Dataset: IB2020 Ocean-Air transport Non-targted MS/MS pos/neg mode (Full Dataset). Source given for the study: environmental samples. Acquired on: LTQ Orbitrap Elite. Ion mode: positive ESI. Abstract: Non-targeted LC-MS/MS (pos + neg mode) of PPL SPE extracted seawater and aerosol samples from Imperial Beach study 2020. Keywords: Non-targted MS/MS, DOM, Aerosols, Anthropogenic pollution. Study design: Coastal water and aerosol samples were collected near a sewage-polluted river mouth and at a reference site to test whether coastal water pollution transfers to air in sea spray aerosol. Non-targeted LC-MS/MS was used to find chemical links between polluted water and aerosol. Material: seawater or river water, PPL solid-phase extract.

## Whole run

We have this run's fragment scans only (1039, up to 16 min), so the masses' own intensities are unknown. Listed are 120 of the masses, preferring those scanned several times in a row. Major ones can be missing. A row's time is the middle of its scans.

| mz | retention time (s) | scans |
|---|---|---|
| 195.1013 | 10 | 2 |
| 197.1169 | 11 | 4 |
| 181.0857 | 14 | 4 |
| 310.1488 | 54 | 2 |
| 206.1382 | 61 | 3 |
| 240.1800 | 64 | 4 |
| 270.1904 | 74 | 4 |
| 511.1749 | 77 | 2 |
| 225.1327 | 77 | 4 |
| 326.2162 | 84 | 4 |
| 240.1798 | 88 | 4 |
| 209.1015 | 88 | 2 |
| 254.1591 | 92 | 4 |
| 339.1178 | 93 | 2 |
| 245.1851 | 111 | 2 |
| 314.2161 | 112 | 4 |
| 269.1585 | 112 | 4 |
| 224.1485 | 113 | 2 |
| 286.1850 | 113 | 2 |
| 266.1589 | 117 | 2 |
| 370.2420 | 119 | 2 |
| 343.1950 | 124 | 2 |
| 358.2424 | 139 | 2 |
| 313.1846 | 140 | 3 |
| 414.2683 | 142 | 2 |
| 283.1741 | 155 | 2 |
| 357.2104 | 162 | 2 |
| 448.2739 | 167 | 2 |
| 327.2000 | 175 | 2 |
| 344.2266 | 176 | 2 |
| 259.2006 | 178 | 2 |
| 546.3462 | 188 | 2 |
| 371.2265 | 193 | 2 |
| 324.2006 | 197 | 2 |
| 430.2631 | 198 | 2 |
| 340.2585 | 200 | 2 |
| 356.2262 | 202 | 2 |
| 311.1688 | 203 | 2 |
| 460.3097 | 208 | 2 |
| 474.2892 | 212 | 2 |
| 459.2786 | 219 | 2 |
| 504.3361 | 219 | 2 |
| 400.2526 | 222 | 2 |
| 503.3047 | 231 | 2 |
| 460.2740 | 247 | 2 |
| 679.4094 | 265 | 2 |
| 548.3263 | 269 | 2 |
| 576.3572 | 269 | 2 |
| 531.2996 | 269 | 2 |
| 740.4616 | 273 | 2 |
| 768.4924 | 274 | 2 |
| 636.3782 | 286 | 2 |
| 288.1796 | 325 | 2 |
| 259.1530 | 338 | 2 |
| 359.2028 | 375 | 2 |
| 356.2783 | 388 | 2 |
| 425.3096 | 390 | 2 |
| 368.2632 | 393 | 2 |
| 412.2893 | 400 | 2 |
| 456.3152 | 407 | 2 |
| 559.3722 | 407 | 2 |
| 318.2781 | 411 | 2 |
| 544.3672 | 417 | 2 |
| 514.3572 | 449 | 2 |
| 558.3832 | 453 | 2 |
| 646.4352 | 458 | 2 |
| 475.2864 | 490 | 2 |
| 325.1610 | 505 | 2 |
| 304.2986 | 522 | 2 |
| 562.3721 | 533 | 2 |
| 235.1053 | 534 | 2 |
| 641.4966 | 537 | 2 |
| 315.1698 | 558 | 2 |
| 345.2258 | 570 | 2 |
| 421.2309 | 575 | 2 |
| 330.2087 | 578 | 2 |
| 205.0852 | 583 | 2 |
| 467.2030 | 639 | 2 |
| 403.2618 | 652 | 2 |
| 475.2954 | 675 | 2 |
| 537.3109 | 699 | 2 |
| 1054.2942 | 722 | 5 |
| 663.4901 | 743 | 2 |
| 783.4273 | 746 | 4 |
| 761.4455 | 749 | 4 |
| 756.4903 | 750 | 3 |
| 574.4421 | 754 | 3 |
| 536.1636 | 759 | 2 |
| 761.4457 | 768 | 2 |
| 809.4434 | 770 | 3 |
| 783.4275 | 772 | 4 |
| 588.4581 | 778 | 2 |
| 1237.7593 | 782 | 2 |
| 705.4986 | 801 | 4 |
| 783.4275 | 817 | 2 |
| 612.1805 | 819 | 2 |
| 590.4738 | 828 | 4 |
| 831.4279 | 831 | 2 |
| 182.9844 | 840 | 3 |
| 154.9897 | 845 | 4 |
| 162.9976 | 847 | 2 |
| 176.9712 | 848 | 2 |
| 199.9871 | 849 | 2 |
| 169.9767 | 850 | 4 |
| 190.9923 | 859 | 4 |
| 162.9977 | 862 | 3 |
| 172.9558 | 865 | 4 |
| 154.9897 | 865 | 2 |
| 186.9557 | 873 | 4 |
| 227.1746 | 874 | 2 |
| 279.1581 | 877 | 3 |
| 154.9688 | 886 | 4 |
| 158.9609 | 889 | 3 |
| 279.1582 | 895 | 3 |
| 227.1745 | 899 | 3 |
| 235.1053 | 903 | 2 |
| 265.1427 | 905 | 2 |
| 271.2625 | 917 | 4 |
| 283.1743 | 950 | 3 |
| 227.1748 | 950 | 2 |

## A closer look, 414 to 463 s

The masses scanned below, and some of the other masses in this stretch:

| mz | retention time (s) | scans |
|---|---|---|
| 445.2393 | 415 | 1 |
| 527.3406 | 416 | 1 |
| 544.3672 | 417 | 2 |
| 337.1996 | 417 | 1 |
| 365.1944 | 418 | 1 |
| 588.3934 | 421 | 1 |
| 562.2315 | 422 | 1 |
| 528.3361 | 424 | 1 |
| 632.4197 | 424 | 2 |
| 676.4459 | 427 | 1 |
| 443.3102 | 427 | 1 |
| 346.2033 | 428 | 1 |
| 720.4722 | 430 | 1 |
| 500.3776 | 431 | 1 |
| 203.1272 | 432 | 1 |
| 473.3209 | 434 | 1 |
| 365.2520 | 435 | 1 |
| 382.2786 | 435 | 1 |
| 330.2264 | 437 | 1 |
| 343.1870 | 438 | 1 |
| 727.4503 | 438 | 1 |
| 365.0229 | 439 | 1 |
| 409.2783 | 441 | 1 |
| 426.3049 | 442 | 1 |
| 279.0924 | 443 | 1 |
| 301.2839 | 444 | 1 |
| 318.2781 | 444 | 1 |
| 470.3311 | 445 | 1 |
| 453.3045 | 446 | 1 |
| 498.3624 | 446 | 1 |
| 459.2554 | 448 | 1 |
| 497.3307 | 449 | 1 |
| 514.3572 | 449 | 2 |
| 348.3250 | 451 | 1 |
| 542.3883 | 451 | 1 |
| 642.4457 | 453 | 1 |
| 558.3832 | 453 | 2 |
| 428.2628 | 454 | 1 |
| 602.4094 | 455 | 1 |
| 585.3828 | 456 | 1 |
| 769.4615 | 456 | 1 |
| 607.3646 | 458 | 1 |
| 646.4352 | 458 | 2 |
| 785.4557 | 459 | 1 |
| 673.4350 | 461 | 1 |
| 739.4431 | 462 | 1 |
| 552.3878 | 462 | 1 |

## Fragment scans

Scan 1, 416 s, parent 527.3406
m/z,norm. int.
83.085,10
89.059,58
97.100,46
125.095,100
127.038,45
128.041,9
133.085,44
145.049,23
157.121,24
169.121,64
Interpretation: The ion is C25H51O11+. This ion alone may not settle the call. Estimated probability 0.96.
Fragment ions: 83.085 = C6H11+ | 89.059 = C4H9O2+ | 97.100 = C7H13+ | 125.095 = C8H13O+ | 127.038 = C6H7O3+ | 133.085 = C6H13O3+ | 145.049 = C6H9O4+ | 157.121 = C9H17O2+ | 169.121 = C10H17O2+

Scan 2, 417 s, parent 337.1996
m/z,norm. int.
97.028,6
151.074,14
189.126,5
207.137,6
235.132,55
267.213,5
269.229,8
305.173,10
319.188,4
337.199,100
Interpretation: C19H29O5+; most likely C19H28O5 as [M+H]+. No structure assigned. Estimated probability 0.78.
Fragment ions: 97.028 = C5H5O2+ | 151.074 = C9H11O2+ | 189.126 = C13H17O+ | 207.137 = C13H19O2+ | 235.132 = C14H19O3+ | 305.173 = C18H25O4+ loss of CH4O | 319.188 = C19H27O4+ loss of H2O | 337.199 = precursor

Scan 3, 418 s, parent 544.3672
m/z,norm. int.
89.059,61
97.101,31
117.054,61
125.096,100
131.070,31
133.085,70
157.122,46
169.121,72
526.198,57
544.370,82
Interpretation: C25H54NO11+; most likely C25H50O11 as [M+NH4]+. No structure assigned. A better scan would help confirm this. Estimated probability 0.93.
Structure candidates for C25H50O11 [M+NH4]+, most likely first: COC(=O)CCCCCCCOCCOCCOCCOCCOCCOCCOCCOCCO (in silico) 0.12 | something else 0.88
Fragment ions: 89.059 = C4H9O2+ | 97.101 = C7H13+ | 117.054 = C5H9O3+ | 125.096 = C8H13O+ | 131.070 = C6H11O3+ | 133.085 = C6H13O3+ | 169.121 = C10H17O2+ | 544.370 = precursor

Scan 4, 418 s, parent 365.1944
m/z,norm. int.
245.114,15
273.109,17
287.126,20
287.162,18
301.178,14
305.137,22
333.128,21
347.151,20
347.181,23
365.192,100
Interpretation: C20H29O6+; most likely C20H28O6 as [M+H]+. No structure assigned. Estimated probability 0.90.
Fragment ions: 287.126 = C17H19O4+ | 287.162 = C18H23O3+ loss of C2H6O3 | 301.178 = C19H25O3+ loss of CH2O2 + H2O | 305.137 = C17H21O5+ loss of C3H8O | 365.192 = precursor

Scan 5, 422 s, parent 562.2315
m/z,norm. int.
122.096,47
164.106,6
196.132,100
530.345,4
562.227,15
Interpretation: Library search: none. Formula: undetermined. By mass alone: 164.106 C10H14NO+, 122.096 C8H12N+.

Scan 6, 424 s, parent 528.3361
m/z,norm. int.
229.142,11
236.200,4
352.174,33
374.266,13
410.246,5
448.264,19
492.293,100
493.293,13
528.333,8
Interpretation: Tentative composition C24H50NO11+. A better scan would help confirm this.

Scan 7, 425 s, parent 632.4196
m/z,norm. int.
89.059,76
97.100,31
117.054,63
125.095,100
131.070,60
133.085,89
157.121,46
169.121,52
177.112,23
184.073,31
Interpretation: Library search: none. Formula: undetermined. By mass alone: 169.121 C10H17O2+, 157.121 C9H17O2+, 133.085 C6H13O3+, 131.070 C6H11O3+, 125.095 C8H13O+, 117.054 C5H9O3+, 97.100 C7H13+, 89.059 C4H9O2+.

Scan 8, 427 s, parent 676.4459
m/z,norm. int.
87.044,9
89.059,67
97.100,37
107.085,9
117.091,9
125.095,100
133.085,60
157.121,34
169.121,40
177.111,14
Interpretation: C31H66NO14+; most likely C31H62O14 as [M+NH4]+. No structure assigned. Estimated probability 0.99. Likely class: Fatty Acyls.
Structure candidates for C31H62O14 [M+NH4]+, most likely first: COC(=O)CCCCCCCOCCOCCOCCOCCOCCOCCOCCOCCOCCOCCOCCO (in silico) 0.13 | something else 0.87
Fragment ions: 87.044 = C4H7O2+ | 89.059 = C4H9O2+ | 97.100 = C7H13+ | 107.085 = C8H11+ | 117.091 = C6H13O2+ | 125.095 = C8H13O+ | 133.085 = C6H13O3+ | 157.121 = C9H17O2+ | 169.121 = C10H17O2+ | 177.111 = C8H17O4+

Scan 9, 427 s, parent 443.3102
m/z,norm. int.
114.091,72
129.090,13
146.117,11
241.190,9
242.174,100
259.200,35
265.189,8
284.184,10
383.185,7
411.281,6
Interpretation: C23H43N2O6+; most likely C23H42N2O6 as [M+H]+. No structure assigned. Estimated probability 0.80.
Fragment ions: 114.091 = C6H12NO+ | 129.090 = C7H13O2+ | 146.117 = C7H16NO2+ | 241.190 = C13H25N2O2+ | 242.174 = C13H24NO3+ | 259.200 = C13H27N2O3+ | 265.189 = C15H25N2O2+ | 284.184 = C15H26NO4+

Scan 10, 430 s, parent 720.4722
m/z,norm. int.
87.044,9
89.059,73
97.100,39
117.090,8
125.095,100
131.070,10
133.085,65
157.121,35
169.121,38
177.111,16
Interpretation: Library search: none. Tentative formulas, best first: C33H70NO15+, score 0.14. By mass alone: 169.121 C10H17O2+, 157.121 C9H17O2+, 133.085 C6H13O3+, 125.095 C8H13O+, 117.090 C6H13O2+, 97.100 C7H13+, 89.059 C4H9O2+, 87.044 C4H7O2+.

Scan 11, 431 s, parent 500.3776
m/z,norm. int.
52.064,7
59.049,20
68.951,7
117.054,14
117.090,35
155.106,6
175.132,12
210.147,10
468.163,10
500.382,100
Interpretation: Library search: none. Formula: undetermined. By mass alone: 155.106 C9H15O2+, 117.090 C6H13O2+, 117.054 C5H9O3+, 59.049 C3H7O+.

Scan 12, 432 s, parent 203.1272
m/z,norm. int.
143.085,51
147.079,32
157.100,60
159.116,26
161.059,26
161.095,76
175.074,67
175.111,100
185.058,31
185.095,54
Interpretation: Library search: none. Formula: undetermined. By mass alone: 157.100 C12H13+, 147.079 C10H11O+.

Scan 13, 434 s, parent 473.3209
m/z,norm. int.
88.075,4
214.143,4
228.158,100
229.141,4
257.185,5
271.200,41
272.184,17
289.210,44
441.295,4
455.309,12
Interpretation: Level 4: C24H44N2O7 | [M+H]+.
Fragment ions: 88.075 = C4H10NO+ | 214.143 = C11H20NO3+ | 228.158 = C12H22NO3+ | 229.141 = C12H21O4+ | 257.185 = C13H25N2O3+ | 271.200 = C14H27N2O3+ | 272.184 = C14H26NO4+ | 289.210 = C14H29N2O4+ | 455.309 = C24H43N2O6+ loss of H2O

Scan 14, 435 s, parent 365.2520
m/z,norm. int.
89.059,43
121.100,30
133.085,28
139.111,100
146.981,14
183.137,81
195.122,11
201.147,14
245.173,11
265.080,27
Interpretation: C18H37O7+; most likely C18H36O7 as [M+H]+. No structure assigned. Estimated probability 0.98.
Fragment ions: 89.059 = C4H9O2+ | 121.100 = C9H13+ | 133.085 = C6H13O3+ | 139.111 = C9H15O+ | 183.137 = C11H19O2+ | 195.122 = C8H19O5+ | 201.147 = C11H21O3+ | 245.173 = C13H25O4+

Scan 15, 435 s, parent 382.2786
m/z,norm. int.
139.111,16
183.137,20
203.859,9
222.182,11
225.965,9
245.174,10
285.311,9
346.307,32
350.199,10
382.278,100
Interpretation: The ion is C18H40NO7+. This ion alone may not settle the call.

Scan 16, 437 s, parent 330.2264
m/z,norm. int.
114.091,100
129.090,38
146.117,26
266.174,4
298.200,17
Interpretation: C17H32NO5+; most likely C17H31NO5 as [M+H]+. No structure assigned. Estimated probability 0.95. Likely class: Fatty Acyls.
Fragment ions: 114.091 = C6H12NO+ | 129.090 = C7H13O2+ | 146.117 = C7H16NO2+ | 266.174 = C15H24NO3+ | 298.200 = C16H28NO4+ loss of CH4O

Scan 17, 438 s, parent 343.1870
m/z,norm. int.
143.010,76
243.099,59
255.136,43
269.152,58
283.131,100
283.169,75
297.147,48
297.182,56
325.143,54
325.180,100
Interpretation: Probably not a sample metabolite as such: calcium adduct ion, CaC13H32N2O4Na+. Estimated probability 0.62.

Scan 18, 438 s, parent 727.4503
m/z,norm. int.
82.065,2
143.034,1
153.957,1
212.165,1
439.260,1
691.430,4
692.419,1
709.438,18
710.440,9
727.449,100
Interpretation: C41H63N2O9+; most likely C41H62N2O9 as [M+H]+. No structure assigned. Estimated probability 0.75.
Fragment ions: 82.065 = C5H8N+ | 143.034 = C6H7O4+ | 709.438 = C41H61N2O8+ loss of H2O | 727.449 = precursor

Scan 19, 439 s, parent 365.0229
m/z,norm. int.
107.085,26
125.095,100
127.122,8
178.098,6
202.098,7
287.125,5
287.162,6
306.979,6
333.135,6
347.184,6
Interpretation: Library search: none. Tentative formulas, best first: C14H14BrN4O3+, score 0.10. By mass alone: 127.122 C7H15N2+, 125.095 C8H13O+, 107.085 C8H11+.

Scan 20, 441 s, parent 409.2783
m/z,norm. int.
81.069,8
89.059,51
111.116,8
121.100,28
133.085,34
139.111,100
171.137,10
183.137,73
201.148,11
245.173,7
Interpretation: C20H41O8+; most likely C20H40O8 as [M+H]+. No structure assigned. Estimated probability 0.98.
Fragment ions: 81.069 = C6H9+ | 89.059 = C4H9O2+ | 111.116 = C8H15+ | 121.100 = C9H13+ | 133.085 = C6H13O3+ | 139.111 = C9H15O+ | 171.137 = C10H19O2+ | 183.137 = C11H19O2+ | 201.148 = C11H21O3+ | 245.173 = C13H25O4+

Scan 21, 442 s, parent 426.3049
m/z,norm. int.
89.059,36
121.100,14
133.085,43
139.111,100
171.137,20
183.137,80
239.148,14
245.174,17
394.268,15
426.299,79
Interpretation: Appears at about the same time as scan 20, and the two masses fit one molecule, C20H40O8, as [M+H]+ there and [M+NH4]+ here. Without that clue: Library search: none. Tentative formulas, best first: C20H44NO8+, score 0.46. By mass alone: 171.137 C10H19O2+, 139.111 C9H15O+, 133.085 C6H13O3+, 89.059 C4H9O2+.

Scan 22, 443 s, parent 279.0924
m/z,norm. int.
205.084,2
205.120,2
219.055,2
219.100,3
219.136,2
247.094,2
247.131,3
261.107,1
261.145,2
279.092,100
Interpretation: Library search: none. Formula: undetermined.

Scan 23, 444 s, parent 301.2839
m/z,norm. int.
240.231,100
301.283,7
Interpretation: C17H37N2O2+; most likely C17H36N2O2 as [M+H]+. No structure assigned. Estimated probability 0.86.
Structure candidates for C17H36N2O2 [M+H]+, most likely first: lauramidopropyl dimethylamine oxide, CCCCCCCCCCCC(=O)NCCC[N+](C)(C)[O-] 0.49 | something else 0.51
Fragment ions: 240.231 = C15H30NO+ loss of C2H7NO | 301.283 = precursor

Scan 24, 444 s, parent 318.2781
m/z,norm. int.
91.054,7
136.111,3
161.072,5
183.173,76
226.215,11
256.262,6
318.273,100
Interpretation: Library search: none. Tentative formulas, best first: C21H36NO+, score 0.91. The first would be C21H35NO as [M+H]+. Under C21H36NO+: peaks explained: 226.215 C14H28NO+, 183.173 C12H23O+, 136.111 C9H14N+, 91.054 C7H7+.

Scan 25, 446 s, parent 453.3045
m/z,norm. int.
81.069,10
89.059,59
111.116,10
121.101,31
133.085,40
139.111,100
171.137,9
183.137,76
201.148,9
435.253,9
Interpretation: C22H45O9+; most likely C22H44O9 as [M+H]+. No structure assigned. Estimated probability 0.95.
Fragment ions: 81.069 = C6H9+ | 89.059 = C4H9O2+ | 111.116 = C8H15+ | 121.101 = C9H13+ | 133.085 = C6H13O3+ | 139.111 = C9H15O+ | 171.137 = C10H19O2+ | 183.137 = C11H19O2+ | 201.148 = C11H21O3+

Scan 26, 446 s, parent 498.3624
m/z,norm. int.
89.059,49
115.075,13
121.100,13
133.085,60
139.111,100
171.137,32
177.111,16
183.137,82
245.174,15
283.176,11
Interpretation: C24H52NO9+; most likely C24H48O9 as [M+NH4]+. No structure assigned. A better scan would help confirm this. Estimated probability 0.79.
Fragment ions: 89.059 = C4H9O2+ | 115.075 = C6H11O2+ | 121.100 = C9H13+ | 133.085 = C6H13O3+ | 139.111 = C9H15O+ | 171.137 = C10H19O2+ | 177.111 = C8H17O4+ | 183.137 = C11H19O2+ | 245.174 = C13H25O4+

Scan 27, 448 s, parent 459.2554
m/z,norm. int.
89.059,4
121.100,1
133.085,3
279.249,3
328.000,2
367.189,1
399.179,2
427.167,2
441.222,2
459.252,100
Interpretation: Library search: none. Formula: undetermined. By mass alone: 133.085 C6H13O3+, 121.100 C9H13+, 89.059 C4H9O2+.

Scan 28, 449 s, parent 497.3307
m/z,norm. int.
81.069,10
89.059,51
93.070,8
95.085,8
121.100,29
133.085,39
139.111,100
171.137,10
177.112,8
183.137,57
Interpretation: C24H49O10+; most likely C24H48O10 as [M+H]+. No structure assigned. Estimated probability 0.89. Likely class: Fatty Acyls.
Fragment ions: 81.069 = C6H9+ | 89.059 = C4H9O2+ | 93.070 = C7H9+ | 95.085 = C7H11+ | 121.100 = C9H13+ | 133.085 = C6H13O3+ | 139.111 = C9H15O+ | 171.137 = C10H19O2+ | 177.112 = C8H17O4+ | 183.137 = C11H19O2+

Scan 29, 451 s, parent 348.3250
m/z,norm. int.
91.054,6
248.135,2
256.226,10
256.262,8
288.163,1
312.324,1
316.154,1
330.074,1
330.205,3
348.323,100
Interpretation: The ion is C23H42NO+. A better scan would help confirm this.

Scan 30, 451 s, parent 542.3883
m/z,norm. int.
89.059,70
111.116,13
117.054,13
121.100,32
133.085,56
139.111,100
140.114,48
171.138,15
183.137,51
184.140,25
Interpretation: C26H56NO10+; most likely C26H52O10 as [M+NH4]+. No structure assigned. Estimated probability 0.94.
Fragment ions: 89.059 = C4H9O2+ | 111.116 = C8H15+ | 117.054 = C5H9O3+ | 121.100 = C9H13+ | 133.085 = C6H13O3+ | 139.111 = C9H15O+ | 171.138 = C10H19O2+ | 183.137 = C11H19O2+

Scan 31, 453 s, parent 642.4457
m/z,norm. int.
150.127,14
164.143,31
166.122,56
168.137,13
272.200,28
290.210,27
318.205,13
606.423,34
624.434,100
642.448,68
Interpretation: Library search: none. Tentative formulas, best first: C37H60N3O6+, score 0.84. Under C37H60N3O6+: fragment formulas: 624.434 C37H58N3O5+, 606.423 C37H56N3O4+, 318.205 C19H28NO3+, 290.210 C18H28NO2+, 272.200 C18H26NO+, 168.137 C10H18NO+, 166.122 C10H16NO+, 164.143 C11H18N+, 150.127 C10H16N+. Losses from the precursor: H2O to 624.434, 2 H2O to 606.423.

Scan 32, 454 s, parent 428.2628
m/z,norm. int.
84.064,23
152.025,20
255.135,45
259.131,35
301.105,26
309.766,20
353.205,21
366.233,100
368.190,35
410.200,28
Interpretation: The ion is C22H38NO7+. A better scan would help confirm this.

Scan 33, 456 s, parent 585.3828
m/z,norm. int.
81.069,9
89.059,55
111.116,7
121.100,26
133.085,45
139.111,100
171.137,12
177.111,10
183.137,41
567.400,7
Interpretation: C28H57O12+; most likely C28H56O12 as [M+H]+. No structure assigned. Estimated probability 0.92.
Fragment ions: 81.069 = C6H9+ | 89.059 = C4H9O2+ | 111.116 = C8H15+ | 121.100 = C9H13+ | 133.085 = C6H13O3+ | 139.111 = C9H15O+ | 171.137 = C10H19O2+ | 177.111 = C8H17O4+ | 183.137 = C11H19O2+

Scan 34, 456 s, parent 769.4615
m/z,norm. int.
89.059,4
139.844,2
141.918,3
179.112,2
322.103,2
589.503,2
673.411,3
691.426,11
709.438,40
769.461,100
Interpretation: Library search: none. Formula: undetermined. Losses from the precursor: C2H4O2 to 709.438. By mass alone: 89.059 C4H9O2+.

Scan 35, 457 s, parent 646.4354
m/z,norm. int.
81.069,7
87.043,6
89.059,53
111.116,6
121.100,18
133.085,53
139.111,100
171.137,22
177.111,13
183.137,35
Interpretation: C30H64NO13+; most likely C30H60O13 as [M+NH4]+. No structure assigned. Estimated probability 1.00. Likely class: Fatty Acyls.
Fragment ions: 81.069 = C6H9+ | 87.043 = C4H7O2+ | 89.059 = C4H9O2+ | 111.116 = C8H15+ | 121.100 = C9H13+ | 133.085 = C6H13O3+ | 139.111 = C9H15O+ | 171.137 = C10H19O2+ | 177.111 = C8H17O4+ | 183.137 = C11H19O2+

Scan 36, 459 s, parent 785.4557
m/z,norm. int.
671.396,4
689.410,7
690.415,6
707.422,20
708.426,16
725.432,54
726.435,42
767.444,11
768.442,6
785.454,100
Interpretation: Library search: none. Formula: undetermined. Losses from the precursor: H2O to 767.444, C2H4O2 to 725.432.

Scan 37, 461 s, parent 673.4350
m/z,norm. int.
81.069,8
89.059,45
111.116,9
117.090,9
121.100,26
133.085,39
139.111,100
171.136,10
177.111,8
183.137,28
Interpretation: Tentative composition C32H65O14+. Estimated probability 0.56.
Fragment ions: 81.069 = C6H9+ | 89.059 = C4H9O2+ | 111.116 = C8H15+ | 117.090 = C6H13O2+ | 121.100 = C9H13+ | 133.085 = C6H13O3+ | 139.111 = C9H15O+ | 171.136 = C10H19O2+ | 177.111 = C8H17O4+ | 183.137 = C11H19O2+

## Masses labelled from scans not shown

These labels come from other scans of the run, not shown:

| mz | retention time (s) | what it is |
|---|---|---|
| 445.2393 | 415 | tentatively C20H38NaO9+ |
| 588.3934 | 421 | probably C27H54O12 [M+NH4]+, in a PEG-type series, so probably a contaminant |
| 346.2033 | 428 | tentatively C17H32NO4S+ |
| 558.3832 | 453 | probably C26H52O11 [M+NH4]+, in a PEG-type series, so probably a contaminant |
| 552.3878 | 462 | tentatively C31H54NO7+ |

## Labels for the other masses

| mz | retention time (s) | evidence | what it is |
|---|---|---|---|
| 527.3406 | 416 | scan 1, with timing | probably [M+H]+ of the molecule that gives 544.3672 (C25H50O11), in a PEG-type series, so probably a contaminant |
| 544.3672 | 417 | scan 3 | probably C25H50O11 [M+NH4]+, in a PEG-type series, so probably a contaminant |
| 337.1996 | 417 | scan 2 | probably C19H28O5 [M+H]+ |
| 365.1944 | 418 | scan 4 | probably C20H28O6 [M+H]+ |
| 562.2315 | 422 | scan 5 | unknown |
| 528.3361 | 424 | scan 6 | tentatively C24H50NO11+ |
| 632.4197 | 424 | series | likely a PEG-type polymer or detergent, one of a series 44.026 Da apart in neutral mass |
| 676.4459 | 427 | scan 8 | probably C31H62O14 [M+NH4]+, in a PEG-type series, so probably a contaminant |
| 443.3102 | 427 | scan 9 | probably C23H42N2O6 [M+H]+ |
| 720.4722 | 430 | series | likely a PEG-type polymer or detergent, one of a series 44.026 Da apart in neutral mass |
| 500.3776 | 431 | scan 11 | unknown |
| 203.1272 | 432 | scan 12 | unknown |
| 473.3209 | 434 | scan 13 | probably C24H44N2O7 [M+H]+ |
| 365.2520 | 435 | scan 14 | probably C18H36O7 [M+H]+ |
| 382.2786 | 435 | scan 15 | probably C18H40NO7+, in a PEG-type series, so probably a contaminant |
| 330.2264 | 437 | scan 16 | probably C17H31NO5 [M+H]+ |
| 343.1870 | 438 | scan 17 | probably a calcium adduct ion |
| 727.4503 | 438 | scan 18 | probably C41H62N2O9 [M+H]+ |
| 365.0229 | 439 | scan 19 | unknown |
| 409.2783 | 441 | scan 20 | probably C20H40O8 [M+H]+ |
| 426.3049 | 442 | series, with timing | probably [M+NH4]+ of the molecule that gives 409.2783 (C20H40O8) |
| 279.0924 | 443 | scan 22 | unknown |
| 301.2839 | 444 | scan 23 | probably C17H36N2O2 [M+H]+ |
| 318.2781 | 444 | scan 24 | unknown |
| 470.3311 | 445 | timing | probably [M+NH4]+ of the molecule that gives 453.3045 (C22H44O9) |
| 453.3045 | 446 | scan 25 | probably C22H44O9 [M+H]+ |
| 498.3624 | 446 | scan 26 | probably C24H48O9 [M+NH4]+ |
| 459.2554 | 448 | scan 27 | unknown |
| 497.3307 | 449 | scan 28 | probably C24H48O10 [M+H]+ |
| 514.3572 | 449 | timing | probably [M+NH4]+ of the molecule that gives 497.3307 (C24H48O10) |
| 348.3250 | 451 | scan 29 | probably C23H42NO+ |
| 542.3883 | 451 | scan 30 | probably C26H52O10 [M+NH4]+ |
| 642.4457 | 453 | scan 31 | unknown |
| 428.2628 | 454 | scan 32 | probably C22H38NO7+ |
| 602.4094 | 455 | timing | probably [M+NH4]+ of the molecule that gives 585.3828 (C28H56O12) |
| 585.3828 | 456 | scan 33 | probably C28H56O12 [M+H]+ |
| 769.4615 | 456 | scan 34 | unknown |
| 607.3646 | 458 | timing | probably [M+Na]+ of the molecule that gives 585.3828 (C28H56O12) |
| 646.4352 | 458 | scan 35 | probably C30H60O13 [M+NH4]+, in a PEG-type series, so probably a contaminant |
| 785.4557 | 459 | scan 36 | unknown |
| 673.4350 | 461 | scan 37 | tentatively C32H65O14+ |
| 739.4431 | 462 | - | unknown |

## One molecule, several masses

- At 417 s, 2 masses probably come from one molecule, C25H50O11, in a PEG-type series, so probably a contaminant: 544.3672 [M+NH4]+ and 527.3406 [M+H]+.
- At 441 s, 2 masses probably come from one molecule, C20H40O8: 409.2783 [M+H]+ and 426.3049 [M+NH4]+.
- At 446 s, 2 masses probably come from one molecule, C22H44O9: 453.3045 [M+H]+ and 470.3311 [M+NH4]+.
- At 449 s, 2 masses probably come from one molecule, C24H48O10: 497.3307 [M+H]+ and 514.3572 [M+NH4]+.
- At 456 s, 3 masses probably come from one molecule, C28H56O12: 585.3828 [M+H]+, 607.3646 [M+Na]+ and 602.4094 [M+NH4]+.